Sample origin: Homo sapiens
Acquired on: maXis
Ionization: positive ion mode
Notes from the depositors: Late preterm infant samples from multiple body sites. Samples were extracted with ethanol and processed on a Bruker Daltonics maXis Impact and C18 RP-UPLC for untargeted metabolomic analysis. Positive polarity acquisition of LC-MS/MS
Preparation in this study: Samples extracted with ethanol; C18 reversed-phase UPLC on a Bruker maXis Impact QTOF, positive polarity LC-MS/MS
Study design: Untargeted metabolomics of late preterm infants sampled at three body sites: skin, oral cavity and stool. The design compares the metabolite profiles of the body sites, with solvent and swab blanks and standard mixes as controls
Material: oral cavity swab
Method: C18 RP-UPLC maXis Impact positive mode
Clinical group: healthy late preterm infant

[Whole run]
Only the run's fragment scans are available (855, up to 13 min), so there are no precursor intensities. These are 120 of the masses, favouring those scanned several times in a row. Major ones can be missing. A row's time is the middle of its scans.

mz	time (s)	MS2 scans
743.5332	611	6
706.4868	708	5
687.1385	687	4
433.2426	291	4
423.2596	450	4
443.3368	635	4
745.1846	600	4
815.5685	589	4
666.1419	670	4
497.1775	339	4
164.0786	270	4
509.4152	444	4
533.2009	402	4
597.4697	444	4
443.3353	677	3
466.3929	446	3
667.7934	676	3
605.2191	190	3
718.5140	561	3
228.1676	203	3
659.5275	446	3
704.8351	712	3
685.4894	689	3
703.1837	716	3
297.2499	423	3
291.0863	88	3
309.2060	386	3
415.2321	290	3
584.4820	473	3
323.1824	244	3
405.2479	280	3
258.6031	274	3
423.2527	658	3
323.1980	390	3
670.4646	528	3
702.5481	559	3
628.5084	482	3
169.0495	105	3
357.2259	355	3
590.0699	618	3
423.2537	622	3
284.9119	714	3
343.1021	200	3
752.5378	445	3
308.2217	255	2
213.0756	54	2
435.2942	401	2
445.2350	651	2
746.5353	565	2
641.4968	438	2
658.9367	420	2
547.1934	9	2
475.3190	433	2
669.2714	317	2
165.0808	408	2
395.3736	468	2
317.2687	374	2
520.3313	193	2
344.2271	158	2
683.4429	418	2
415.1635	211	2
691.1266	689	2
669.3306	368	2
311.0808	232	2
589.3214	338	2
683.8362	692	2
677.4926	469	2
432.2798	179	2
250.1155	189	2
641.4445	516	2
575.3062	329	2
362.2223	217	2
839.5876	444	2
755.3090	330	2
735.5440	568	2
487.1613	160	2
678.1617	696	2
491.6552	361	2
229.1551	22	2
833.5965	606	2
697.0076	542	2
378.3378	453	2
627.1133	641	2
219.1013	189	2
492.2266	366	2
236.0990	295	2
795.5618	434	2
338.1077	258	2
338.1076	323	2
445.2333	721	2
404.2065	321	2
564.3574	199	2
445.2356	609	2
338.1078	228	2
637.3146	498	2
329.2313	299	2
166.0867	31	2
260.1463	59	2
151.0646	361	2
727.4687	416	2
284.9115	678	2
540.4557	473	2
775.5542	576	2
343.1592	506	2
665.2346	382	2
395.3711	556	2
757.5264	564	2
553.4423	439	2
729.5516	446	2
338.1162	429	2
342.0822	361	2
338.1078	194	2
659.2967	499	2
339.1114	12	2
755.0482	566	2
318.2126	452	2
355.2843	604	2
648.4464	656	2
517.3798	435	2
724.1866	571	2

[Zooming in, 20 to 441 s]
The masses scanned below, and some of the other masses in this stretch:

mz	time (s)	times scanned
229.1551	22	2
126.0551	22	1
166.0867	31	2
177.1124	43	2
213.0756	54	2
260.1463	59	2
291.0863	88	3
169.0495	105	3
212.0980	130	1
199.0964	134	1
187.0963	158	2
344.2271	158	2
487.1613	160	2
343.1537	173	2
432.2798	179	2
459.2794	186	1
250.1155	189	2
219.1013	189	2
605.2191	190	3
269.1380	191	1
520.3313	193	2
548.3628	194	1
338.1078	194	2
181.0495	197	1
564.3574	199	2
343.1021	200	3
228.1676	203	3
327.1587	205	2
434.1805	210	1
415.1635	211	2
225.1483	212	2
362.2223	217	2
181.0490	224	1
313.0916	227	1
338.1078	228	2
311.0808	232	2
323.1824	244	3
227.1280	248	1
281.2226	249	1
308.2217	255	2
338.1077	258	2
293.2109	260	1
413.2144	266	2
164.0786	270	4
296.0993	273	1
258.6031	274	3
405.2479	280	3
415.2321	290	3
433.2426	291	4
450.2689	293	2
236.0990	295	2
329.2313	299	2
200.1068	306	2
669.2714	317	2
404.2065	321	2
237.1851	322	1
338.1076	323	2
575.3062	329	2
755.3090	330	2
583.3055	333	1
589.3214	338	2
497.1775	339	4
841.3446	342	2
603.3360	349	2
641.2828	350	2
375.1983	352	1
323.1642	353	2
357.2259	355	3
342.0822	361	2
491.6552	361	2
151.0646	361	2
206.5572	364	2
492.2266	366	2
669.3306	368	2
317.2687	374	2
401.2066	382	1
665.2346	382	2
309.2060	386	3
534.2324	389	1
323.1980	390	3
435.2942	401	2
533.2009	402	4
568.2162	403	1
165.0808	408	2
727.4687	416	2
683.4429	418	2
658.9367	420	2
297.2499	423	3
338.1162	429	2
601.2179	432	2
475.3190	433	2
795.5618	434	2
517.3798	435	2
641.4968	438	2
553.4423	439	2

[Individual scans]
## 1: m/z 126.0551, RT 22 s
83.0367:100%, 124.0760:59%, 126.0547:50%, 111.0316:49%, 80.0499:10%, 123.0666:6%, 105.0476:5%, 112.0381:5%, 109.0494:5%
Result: C6H8NO2+; most likely C6H7NO2 as [M+H]+. No structure assigned.
Peak assignments:
m/z 80.0499 C5H6N+
m/z 112.0381 C5H6NO2+
m/z 126.0547 C6H8NO2+ precursor

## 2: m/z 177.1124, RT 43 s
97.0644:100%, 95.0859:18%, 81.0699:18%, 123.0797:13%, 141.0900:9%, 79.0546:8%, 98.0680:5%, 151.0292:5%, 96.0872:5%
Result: C8H17O4+; most likely C8H16O4 as [M+H]+. No structure assigned.
Ranked candidates for C8H16O4 [M+H]+:
0.14 CC(O)C1(O)CCC(O)OC1C (in silico)
0.10 2,4,6-trimethyloxane-3,4,5-triol, CC1OC(C)C(O)C(C)(O)C1O
0.76 none of these
Peak assignments:
m/z 79.0546 C6H7+
m/z 81.0699 C6H9+
m/z 95.0859 C7H11+
m/z 97.0644 C6H9O+
m/z 123.0797 C8H11O+
m/z 141.0900 C8H13O2+

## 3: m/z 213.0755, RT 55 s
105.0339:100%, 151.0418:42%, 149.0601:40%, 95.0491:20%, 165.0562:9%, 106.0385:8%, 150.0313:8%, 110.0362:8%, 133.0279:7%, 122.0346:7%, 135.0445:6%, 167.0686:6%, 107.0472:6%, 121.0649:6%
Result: C10H13O5+; most likely C10H12O5 as [M+H]+. No structure assigned.
Peak assignments:
m/z 95.0491 C6H7O+
m/z 105.0339 C7H5O+
m/z 121.0649 C8H9O+
m/z 133.0279 C8H5O2+
m/z 135.0445 C8H7O2+
m/z 149.0601 C9H9O2+
m/z 165.0562 C9H9O3+
m/z 167.0686 C9H11O3+

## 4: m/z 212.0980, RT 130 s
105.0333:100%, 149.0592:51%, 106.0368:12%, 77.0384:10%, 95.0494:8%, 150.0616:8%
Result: [M+H]+ of C11H14O4; best candidate, uncertain: 2-(2-Hydroxyethoxy)ethyl benzoate, O=C(OCCOCCO)c1ccccc1. Class: Benzene and substituted derivatives. The selected precursor is its M+1 isotope peak.

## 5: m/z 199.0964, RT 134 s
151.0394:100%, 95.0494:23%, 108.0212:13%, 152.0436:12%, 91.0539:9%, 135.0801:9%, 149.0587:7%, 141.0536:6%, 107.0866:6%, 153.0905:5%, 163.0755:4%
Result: C10H15O4+; most likely C10H14O4 as [M+H]+. No structure assigned.
Peak assignments:
m/z 91.0539 C7H7+
m/z 95.0494 C6H7O+
m/z 107.0866 C8H11+
m/z 135.0801 C9H11O+
m/z 141.0536 C7H9O3+
m/z 149.0587 C9H9O2+
m/z 151.0394 C8H7O3+
m/z 153.0905 C9H13O2+
m/z 163.0755 C10H11O2+

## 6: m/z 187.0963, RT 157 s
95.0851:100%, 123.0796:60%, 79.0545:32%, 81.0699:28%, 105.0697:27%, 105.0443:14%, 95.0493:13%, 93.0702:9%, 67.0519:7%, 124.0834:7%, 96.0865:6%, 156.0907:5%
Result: C9H15O4+; most likely C9H14O4 as [M+H]+. No structure assigned.
Peak assignments:
m/z 79.0545 C6H7+
m/z 81.0699 C6H9+
m/z 93.0702 C7H9+
m/z 95.0493 C6H7O+
m/z 95.0851 C7H11+
m/z 105.0697 C8H9+
m/z 123.0796 C8H11O+

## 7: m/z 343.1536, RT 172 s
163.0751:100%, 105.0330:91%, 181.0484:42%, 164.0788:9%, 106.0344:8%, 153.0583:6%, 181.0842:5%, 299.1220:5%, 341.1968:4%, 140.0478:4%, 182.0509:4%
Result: [M+H]+ of C20H22O5; a weak lead is Di(propylene glycol) dibenzoate, CC(COCC(C)OC(=O)c1ccccc1)OC(=O)c1ccccc1 or something close to it. Class: Benzene and substituted derivatives.
Ranked candidates for C20H22O5 [M+H]+:
0.45 Di(propylene glycol) dibenzoate, CC(COCC(C)OC(=O)c1ccccc1)OC(=O)c1ccccc1
0.18 3-(3-benzoyloxypropoxy)propyl benzoate, O=C(OCCCOCCCOC(=O)c1ccccc1)c1ccccc1
0.06 2-(2-benzoyloxypropoxy)propyl benzoate, CC(COC(=O)c1ccccc1)OCC(C)OC(=O)c1ccccc1
0.31 none of these
Peak assignments:
m/z 105.0330 C7H5O+
m/z 163.0751 C10H11O2+
m/z 181.0484 C9H9O4+
m/z 181.0842 C10H13O3+

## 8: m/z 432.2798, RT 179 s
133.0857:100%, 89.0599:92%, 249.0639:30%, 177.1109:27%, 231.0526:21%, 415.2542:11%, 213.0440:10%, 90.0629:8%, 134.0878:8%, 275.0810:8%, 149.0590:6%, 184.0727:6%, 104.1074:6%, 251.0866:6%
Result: Likely Nonaethylene glycol, OCCOCCOCCOCCOCCOCCOCCOCCOCCO (C18H38O10, [M+NH4]+). Class: Organooxygen compounds.
Ranked candidates for C18H38O10 [M+NH4]+:
0.82 Nonaethylene glycol, OCCOCCOCCOCCOCCOCCOCCOCCOCCO
0.18 none of these
Peak assignments:
m/z 89.0599 C4H9O2+ (piece *CCOCCO)
m/z 133.0857 C6H13O3+ (piece *CCOCCOCCO)
m/z 149.0590 C9H9O2+
m/z 177.1109 C8H17O4+ (piece *CCOCCOCCOCCO)
m/z 415.2542 C18H39O10+

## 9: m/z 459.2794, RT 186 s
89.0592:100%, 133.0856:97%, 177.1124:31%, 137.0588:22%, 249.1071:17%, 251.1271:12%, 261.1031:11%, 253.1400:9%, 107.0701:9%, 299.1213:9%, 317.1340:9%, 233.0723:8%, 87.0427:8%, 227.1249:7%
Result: Likely decaethylene glycol, OCCOCCOCCOCCOCCOCCOCCOCCOCCOCCO (C20H42O11, [M+H]+). Class: Organooxygen compounds.
Ranked candidates for C20H42O11 [M+H]+:
0.83 decaethylene glycol, OCCOCCOCCOCCOCCOCCOCCOCCOCCOCCO
0.17 none of these
Peak assignments:
m/z 87.0427 C4H7O2+
m/z 89.0592 C4H9O2+ (piece *CCOCCO)
m/z 107.0701 C4H11O3+ (piece *OCCOCCO)
m/z 133.0856 C6H13O3+ (piece *CCOCCOCCO)
m/z 137.0588 C8H9O2+
m/z 177.1124 C8H17O4+ (piece *CCOCCOCCOCCO)
m/z 251.1271 C14H19O4+

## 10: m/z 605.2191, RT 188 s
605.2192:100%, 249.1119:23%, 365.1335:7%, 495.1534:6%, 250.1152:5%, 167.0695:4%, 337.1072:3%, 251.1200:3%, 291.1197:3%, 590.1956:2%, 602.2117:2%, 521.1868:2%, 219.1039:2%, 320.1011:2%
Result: [M+Na]+ of C28H38O13; a weak lead is COc1cc(C2c3c(cc(OC)c(OC)c3O)CC(CO)C2COC2OC(CO)C(O)C(O)C2O)cc(OC)c1O or something close to it.
Peak assignments:
m/z 219.1039 C13H15O3+
m/z 365.1335 C20H22NaO5+
m/z 495.1534 C23H27O12+
m/z 605.2192 C28H38NaO13+ precursor

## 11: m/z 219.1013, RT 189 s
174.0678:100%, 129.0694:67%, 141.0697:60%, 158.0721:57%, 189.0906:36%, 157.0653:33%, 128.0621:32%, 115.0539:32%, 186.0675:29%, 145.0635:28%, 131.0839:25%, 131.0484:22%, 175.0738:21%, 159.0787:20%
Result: The ion is C13H15O3+.
Ranked candidates for C13H16O4 [M+H-H2O]+:
0.23 COc1cc(C2OCC3COCC32)ccc1O
0.09 COc1ccc(C2OCC3COCC32)cc1O
0.04 COc1cc(C23COCC2COC3)ccc1O
0.64 none of these
Peak assignments:
m/z 115.0539 C9H7+
m/z 129.0694 C10H9+
m/z 131.0484 C9H7O+
m/z 131.0839 C10H11+
m/z 141.0697 C11H9+
m/z 145.0635 C10H9O+
m/z 157.0653 C11H9O+
m/z 159.0787 C11H11O+
m/z 189.0906 C12H13O2+

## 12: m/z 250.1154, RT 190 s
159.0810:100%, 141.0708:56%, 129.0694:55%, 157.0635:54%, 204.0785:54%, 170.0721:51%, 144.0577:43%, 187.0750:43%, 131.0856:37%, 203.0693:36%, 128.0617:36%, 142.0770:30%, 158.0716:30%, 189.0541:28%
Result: The ion is C14H17O4+. The selected precursor is its M+1 isotope peak.

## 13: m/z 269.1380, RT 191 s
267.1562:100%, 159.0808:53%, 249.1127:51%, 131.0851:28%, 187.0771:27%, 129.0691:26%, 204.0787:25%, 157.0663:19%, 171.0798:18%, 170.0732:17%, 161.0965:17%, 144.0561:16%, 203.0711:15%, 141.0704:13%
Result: Ion formula probably C14H21O5+. A better scan would help confirm this.
Peak assignments:
m/z 129.0691 C10H9+
m/z 131.0851 C10H11+
m/z 141.0704 C11H9+
m/z 157.0663 C11H9O+
m/z 159.0808 C11H11O+
m/z 161.0965 C11H13O+
m/z 171.0798 C12H11O+
m/z 187.0771 C12H11O2+
m/z 203.0711 C12H11O3+

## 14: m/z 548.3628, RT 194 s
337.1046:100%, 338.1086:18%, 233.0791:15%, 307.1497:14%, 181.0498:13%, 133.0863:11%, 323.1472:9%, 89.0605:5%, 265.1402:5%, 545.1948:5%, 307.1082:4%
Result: The ion is C24H54NO12+. A better scan would help confirm this. Much of the strong signal is not assigned to this ion.

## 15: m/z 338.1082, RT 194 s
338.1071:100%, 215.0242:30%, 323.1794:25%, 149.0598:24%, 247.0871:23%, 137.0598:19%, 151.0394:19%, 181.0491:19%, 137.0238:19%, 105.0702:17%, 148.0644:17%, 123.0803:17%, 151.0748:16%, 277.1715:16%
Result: Ion formula probably C18H18NaO5+. The selected precursor is its M+1 isotope peak.

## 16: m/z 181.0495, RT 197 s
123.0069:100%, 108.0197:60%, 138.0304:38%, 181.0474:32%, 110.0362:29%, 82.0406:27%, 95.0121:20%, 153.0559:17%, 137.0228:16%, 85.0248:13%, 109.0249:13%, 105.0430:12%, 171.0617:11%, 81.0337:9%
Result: The ion is C9H9O4+. Class: Benzene and substituted derivatives.
Peak assignments:
m/z 81.0337 C5H5O+
m/z 95.0121 C5H3O2+
m/z 137.0228 C7H5O3+
m/z 153.0559 C8H9O3+
m/z 181.0474 C9H9O4+ precursor

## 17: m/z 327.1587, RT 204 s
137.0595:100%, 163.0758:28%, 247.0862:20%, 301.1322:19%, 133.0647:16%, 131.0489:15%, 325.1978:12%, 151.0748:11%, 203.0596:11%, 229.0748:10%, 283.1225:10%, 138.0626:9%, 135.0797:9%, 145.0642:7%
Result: The ion is C20H23O4+.
Peak assignments:
m/z 131.0489 C9H7O+
m/z 133.0647 C9H9O+
m/z 135.0797 C9H11O+
m/z 137.0595 C8H9O2+
m/z 145.0642 C10H9O+
m/z 151.0748 C9H11O2+
m/z 163.0758 C10H11O2+

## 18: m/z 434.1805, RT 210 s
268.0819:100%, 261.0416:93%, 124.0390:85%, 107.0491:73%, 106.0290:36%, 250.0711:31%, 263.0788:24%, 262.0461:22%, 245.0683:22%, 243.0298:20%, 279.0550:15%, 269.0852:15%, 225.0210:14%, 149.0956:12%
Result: Ranked ion formulas (unconfirmed): C22H28NO8+ 0.86. Under C22H28NO8+: fragments: 268.0819 C12H14NO6+, 261.0416 C13H9O6+, 250.0711 C12H12NO5+, 243.0298 C13H7O5+, 149.0956 C10H13O+, 124.0390 C6H6NO2+, 107.0491 C7H7O+, 106.0290 C6H4NO+. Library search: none.

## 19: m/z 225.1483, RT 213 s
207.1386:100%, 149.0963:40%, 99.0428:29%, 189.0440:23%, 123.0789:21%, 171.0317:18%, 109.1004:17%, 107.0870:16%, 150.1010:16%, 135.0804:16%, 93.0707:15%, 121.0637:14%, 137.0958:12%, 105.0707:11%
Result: The ion is C13H21O3+.
Peak assignments:
m/z 93.0707 C7H9+
m/z 99.0428 C5H7O2+
m/z 105.0707 C8H9+
m/z 107.0870 C8H11+
m/z 109.1004 C8H13+
m/z 121.0637 C8H9O+
m/z 123.0789 C8H11O+
m/z 135.0804 C9H11O+
m/z 137.0958 C9H13O+
m/z 149.0963 C10H13O+
m/z 207.1386 C13H19O2+

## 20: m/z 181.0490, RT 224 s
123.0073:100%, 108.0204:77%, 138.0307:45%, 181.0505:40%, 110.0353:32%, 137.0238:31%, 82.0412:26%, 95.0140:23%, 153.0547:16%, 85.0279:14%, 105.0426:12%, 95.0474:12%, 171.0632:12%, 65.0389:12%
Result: The ion is C9H9O4+. Class: Benzene and substituted derivatives.
Peak assignments:
m/z 65.0389 C5H5+
m/z 85.0279 C4H5O2+
m/z 95.0140 C5H3O2+
m/z 95.0474 C6H7O+
m/z 137.0238 C7H5O3+
m/z 153.0547 C8H9O3+
m/z 181.0505 C9H9O4+ precursor

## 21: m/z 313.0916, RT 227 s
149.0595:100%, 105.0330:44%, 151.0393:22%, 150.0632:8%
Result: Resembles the [M+H]+ spectrum of 2-Acetyl-5-hydroxy-3-methylphenyl beta-D-glucopyranoside (CC(=O)c1c(C)cc(O)cc1OC1OC(CO)C(O)C(O)C1O, m/z 329.1231); the precursor differs by -CH4. 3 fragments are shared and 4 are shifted. So [M+H]+ of C14H16O8. The scaffold is a hypothesis.
Peak assignments:
m/z 105.0330 C7H5O+
m/z 149.0595 C9H9O2+
m/z 151.0393 C8H7O3+

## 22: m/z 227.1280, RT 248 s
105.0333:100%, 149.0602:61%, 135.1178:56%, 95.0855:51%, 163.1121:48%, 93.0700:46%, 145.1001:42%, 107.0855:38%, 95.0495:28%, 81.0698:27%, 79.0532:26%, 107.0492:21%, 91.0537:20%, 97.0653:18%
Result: The ion is C12H19O4+.
Peak assignments:
m/z 79.0532 C6H7+
m/z 81.0698 C6H9+
m/z 91.0537 C7H7+
m/z 93.0700 C7H9+
m/z 95.0495 C6H7O+
m/z 95.0855 C7H11+
m/z 97.0653 C6H9O+
m/z 105.0333 C7H5O+
m/z 107.0492 C7H7O+
m/z 107.0855 C8H11+
m/z 135.1178 C10H15+
m/z 145.1001 C11H13+
m/z 149.0602 C9H9O2+
m/z 163.1121 C11H15O+

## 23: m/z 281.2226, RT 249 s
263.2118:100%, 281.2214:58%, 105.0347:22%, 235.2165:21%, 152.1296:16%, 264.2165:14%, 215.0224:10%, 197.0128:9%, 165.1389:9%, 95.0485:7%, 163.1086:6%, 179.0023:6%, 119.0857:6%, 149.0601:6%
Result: C16H29N2O2+; most likely C16H28N2O2 as [M+H]+. No structure assigned.
Peak assignments:
m/z 95.0485 C6H7O+
m/z 105.0347 C7H5O+
m/z 119.0857 C9H11+
m/z 149.0601 C9H9O2+
m/z 165.1389 C10H17N2+
m/z 235.2165 C15H27N2+
m/z 263.2118 C16H27N2O+

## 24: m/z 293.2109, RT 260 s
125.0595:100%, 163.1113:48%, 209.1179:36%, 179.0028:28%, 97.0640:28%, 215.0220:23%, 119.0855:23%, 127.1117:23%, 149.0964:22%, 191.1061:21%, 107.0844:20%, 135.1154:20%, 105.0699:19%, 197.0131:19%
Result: Ion formula probably C18H29O3+.
Peak assignments:
m/z 97.0640 C6H9O+
m/z 105.0699 C8H9+
m/z 107.0844 C8H11+
m/z 119.0855 C9H11+
m/z 125.0595 C7H9O2+
m/z 127.1117 C8H15O+
m/z 135.1154 C10H15+
m/z 149.0964 C10H13O+
m/z 163.1113 C11H15O+
m/z 191.1061 C12H15O2+
m/z 209.1179 C12H17O3+

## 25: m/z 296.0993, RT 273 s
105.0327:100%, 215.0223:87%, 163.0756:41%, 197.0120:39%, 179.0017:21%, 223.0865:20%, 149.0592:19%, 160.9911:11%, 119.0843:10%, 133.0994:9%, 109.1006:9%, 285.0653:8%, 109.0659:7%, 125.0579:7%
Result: Formula: undetermined. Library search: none.

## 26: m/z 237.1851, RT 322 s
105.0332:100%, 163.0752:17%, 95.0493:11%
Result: C15H25O2+; most likely C15H24O2 as [M+H]+. No structure assigned.
Peak assignments:
m/z 95.0493 C6H7O+
m/z 105.0332 C7H5O+

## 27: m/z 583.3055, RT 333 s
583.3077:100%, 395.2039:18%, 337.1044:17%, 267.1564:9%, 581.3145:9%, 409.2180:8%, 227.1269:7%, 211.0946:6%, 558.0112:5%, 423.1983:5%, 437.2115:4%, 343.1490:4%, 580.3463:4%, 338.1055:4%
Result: C28H48NaO11+; most likely C28H48O11 as [M+Na]+. No structure assigned. A better scan would help confirm this.
Peak assignments:
m/z 423.1983 C20H32NaO8+
m/z 437.2115 C21H34NaO8+
m/z 583.3077 C28H48NaO11+ precursor

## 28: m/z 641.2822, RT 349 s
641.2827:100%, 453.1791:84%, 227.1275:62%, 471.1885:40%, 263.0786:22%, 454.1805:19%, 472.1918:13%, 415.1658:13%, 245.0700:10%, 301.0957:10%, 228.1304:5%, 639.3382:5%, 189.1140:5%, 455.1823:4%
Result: Ranked ion formulas (unconfirmed): C32H41N4O10+ 0.09. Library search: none.

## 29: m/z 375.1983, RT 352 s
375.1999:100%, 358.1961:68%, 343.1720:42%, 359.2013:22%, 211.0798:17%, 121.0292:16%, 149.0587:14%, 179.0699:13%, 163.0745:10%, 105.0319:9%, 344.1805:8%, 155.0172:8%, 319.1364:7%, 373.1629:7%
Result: Mass differences fit CH4O to 343.1720, C4H8 to 319.1364. Formula: undetermined. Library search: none.

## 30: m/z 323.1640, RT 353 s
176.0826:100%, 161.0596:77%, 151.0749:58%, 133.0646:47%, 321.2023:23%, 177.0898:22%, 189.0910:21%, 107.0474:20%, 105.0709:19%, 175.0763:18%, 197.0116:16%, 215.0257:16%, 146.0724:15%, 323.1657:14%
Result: The ion is C21H23O3+.
Peak assignments:
m/z 105.0709 C8H9+
m/z 107.0474 C7H7O+
m/z 133.0646 C9H9O+
m/z 151.0749 C9H11O2+
m/z 161.0596 C10H9O2+
m/z 175.0763 C11H11O2+
m/z 177.0898 C11H13O2+
m/z 189.0910 C12H13O2+
m/z 323.1657 C21H23O3+ precursor

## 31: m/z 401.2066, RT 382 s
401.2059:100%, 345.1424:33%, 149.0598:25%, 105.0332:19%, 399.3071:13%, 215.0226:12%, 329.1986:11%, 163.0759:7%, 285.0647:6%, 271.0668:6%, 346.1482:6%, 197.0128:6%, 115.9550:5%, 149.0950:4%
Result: Mass differences fit C4H8 to 345.1424. Ranked ion formulas (unconfirmed): C22H29N2O5+ 0.39. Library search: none.

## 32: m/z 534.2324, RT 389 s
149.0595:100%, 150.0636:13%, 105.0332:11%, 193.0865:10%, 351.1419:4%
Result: C27H36NO10+; most likely C27H32O10 as [M+NH4]+. No structure assigned. Class: Benzene and substituted derivatives.
Ranked candidates for C27H32O10 [M+NH4]+:
0.17 O=C(CCCC(=O)OCCOCCOC(=O)c1ccccc1)OCCOCCOC(=O)c1ccccc1 (in silico)
0.03 CC(CC(=O)OCCOCCOC(=O)c1ccccc1)C(=O)OCCOCCOC(=O)c1ccccc1 (in silico)
0.80 none of these
Peak assignments:
m/z 105.0332 C7H5O+
m/z 149.0595 C9H9O2+
m/z 193.0865 C11H13O3+
m/z 351.1419 C18H23O7+

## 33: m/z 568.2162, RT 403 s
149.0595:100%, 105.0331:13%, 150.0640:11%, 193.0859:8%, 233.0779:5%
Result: C30H34NO10+; most likely C30H30O10 as [M+NH4]+. No structure assigned.
Ranked candidates for C30H30O10 [M+NH4]+:
0.19 O=C(OCCOCCOC(=O)c1ccccc1C(=O)OCCOCCOC(=O)c1ccccc1)c1ccccc1 (in silico)
0.81 none of these
Peak assignments:
m/z 105.0331 C7H5O+
m/z 149.0595 C9H9O2+
m/z 193.0859 C11H13O3+

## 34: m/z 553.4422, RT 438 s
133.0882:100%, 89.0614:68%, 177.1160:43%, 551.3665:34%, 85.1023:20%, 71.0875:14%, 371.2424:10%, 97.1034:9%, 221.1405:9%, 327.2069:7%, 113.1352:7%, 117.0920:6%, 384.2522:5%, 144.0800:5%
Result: The ion is C28H61N2O8+. This ion alone may not settle the call.
Peak assignments:
m/z 85.1023 C6H13+
m/z 117.0920 C6H13O2+
m/z 144.0800 C10H10N+
m/z 371.2424 C15H35N2O8+

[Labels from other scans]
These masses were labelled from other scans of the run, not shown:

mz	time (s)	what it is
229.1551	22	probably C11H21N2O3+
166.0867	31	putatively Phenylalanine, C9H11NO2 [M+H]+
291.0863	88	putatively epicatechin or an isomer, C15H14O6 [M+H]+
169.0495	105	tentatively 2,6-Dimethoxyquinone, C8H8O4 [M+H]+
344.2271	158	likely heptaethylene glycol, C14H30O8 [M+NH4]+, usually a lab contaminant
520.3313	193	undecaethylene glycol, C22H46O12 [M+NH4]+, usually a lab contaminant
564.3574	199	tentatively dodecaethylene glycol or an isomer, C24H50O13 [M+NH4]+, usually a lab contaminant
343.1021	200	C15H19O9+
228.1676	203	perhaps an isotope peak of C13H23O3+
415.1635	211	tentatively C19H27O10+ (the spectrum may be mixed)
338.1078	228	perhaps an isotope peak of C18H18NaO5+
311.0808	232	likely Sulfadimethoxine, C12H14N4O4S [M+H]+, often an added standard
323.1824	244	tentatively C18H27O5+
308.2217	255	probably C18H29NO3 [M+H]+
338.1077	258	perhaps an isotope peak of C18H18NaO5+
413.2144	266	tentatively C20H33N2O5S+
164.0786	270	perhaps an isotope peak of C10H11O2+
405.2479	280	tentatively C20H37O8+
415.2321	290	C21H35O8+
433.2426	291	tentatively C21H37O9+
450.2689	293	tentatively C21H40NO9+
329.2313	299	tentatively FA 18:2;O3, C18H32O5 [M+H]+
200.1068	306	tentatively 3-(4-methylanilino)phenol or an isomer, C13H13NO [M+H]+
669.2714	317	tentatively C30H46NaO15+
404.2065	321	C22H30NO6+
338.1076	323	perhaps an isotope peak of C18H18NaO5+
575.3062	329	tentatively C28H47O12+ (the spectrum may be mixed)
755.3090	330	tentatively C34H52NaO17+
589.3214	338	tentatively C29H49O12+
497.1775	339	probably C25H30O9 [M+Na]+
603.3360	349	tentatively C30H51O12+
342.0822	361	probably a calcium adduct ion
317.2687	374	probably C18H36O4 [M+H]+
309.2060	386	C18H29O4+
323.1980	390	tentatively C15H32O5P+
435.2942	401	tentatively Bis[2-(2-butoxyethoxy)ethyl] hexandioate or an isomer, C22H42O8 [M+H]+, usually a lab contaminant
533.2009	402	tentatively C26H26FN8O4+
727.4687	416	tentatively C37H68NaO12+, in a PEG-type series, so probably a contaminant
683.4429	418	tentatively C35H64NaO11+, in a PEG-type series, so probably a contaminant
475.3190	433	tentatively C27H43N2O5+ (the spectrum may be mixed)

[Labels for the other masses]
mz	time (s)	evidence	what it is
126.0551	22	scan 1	probably C6H7NO2 [M+H]+
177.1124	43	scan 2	probably C8H16O4 [M+H]+
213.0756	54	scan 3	probably C10H12O5 [M+H]+
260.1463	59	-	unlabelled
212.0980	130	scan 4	perhaps an isotope peak of C11H15O4+
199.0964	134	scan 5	probably C10H14O4 [M+H]+
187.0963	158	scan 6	probably C9H14O4 [M+H]+
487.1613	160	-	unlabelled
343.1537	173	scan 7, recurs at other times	tentatively Di(propylene glycol) dibenzoate or an isomer, C20H22O5 [M+H]+, usually a lab contaminant (perhaps background, or a peak's tail)
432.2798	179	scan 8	likely Nonaethylene glycol, C18H38O10 [M+NH4]+, usually a lab contaminant
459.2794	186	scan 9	likely decaethylene glycol, C20H42O11 [M+H]+, usually a lab contaminant
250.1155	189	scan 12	perhaps an isotope peak of C14H17O4+
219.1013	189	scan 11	C13H15O3+
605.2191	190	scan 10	tentatively COc1cc(C2c3c(cc(OC)c(OC)c3O)CC(CO)C2COC2OC(CO)C(O)C(O)C2O)cc(OC)c1O or an isomer, C28H38O13 [M+Na]+
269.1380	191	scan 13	tentatively C14H21O5+
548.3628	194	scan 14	probably C24H54NO12+ (the spectrum may be mixed)
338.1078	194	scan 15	perhaps an isotope peak of C18H18NaO5+
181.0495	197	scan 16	C9H9O4+
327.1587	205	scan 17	C20H23O4+
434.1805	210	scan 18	unlabelled
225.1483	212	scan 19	C13H21O3+
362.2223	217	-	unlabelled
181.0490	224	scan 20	C9H9O4+
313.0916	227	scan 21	probably C14H16O8 [M+H]+
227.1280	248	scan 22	C12H19O4+
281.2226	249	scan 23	probably C16H28N2O2 [M+H]+
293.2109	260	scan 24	tentatively C18H29O3+
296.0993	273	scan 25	unlabelled
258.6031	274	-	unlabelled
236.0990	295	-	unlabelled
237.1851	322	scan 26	probably C15H24O2 [M+H]+
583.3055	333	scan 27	probably C28H48O11 [M+Na]+
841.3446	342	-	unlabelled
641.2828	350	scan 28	unlabelled
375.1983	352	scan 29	unlabelled
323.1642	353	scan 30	C21H23O3+
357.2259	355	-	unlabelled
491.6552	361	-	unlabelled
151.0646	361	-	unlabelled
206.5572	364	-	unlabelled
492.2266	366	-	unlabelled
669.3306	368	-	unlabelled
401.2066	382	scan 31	unlabelled
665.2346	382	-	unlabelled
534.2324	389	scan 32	probably C27H32O10 [M+NH4]+
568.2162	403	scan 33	probably C30H30O10 [M+NH4]+
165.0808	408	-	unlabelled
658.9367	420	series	likely a PEG-type polymer or detergent, in a series with steps of C2H4O
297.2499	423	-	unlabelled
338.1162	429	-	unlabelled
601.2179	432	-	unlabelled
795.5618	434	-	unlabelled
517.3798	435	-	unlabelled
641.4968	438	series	likely a PEG-type polymer or detergent, in a series with steps of C2H4O
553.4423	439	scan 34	probably C28H61N2O8+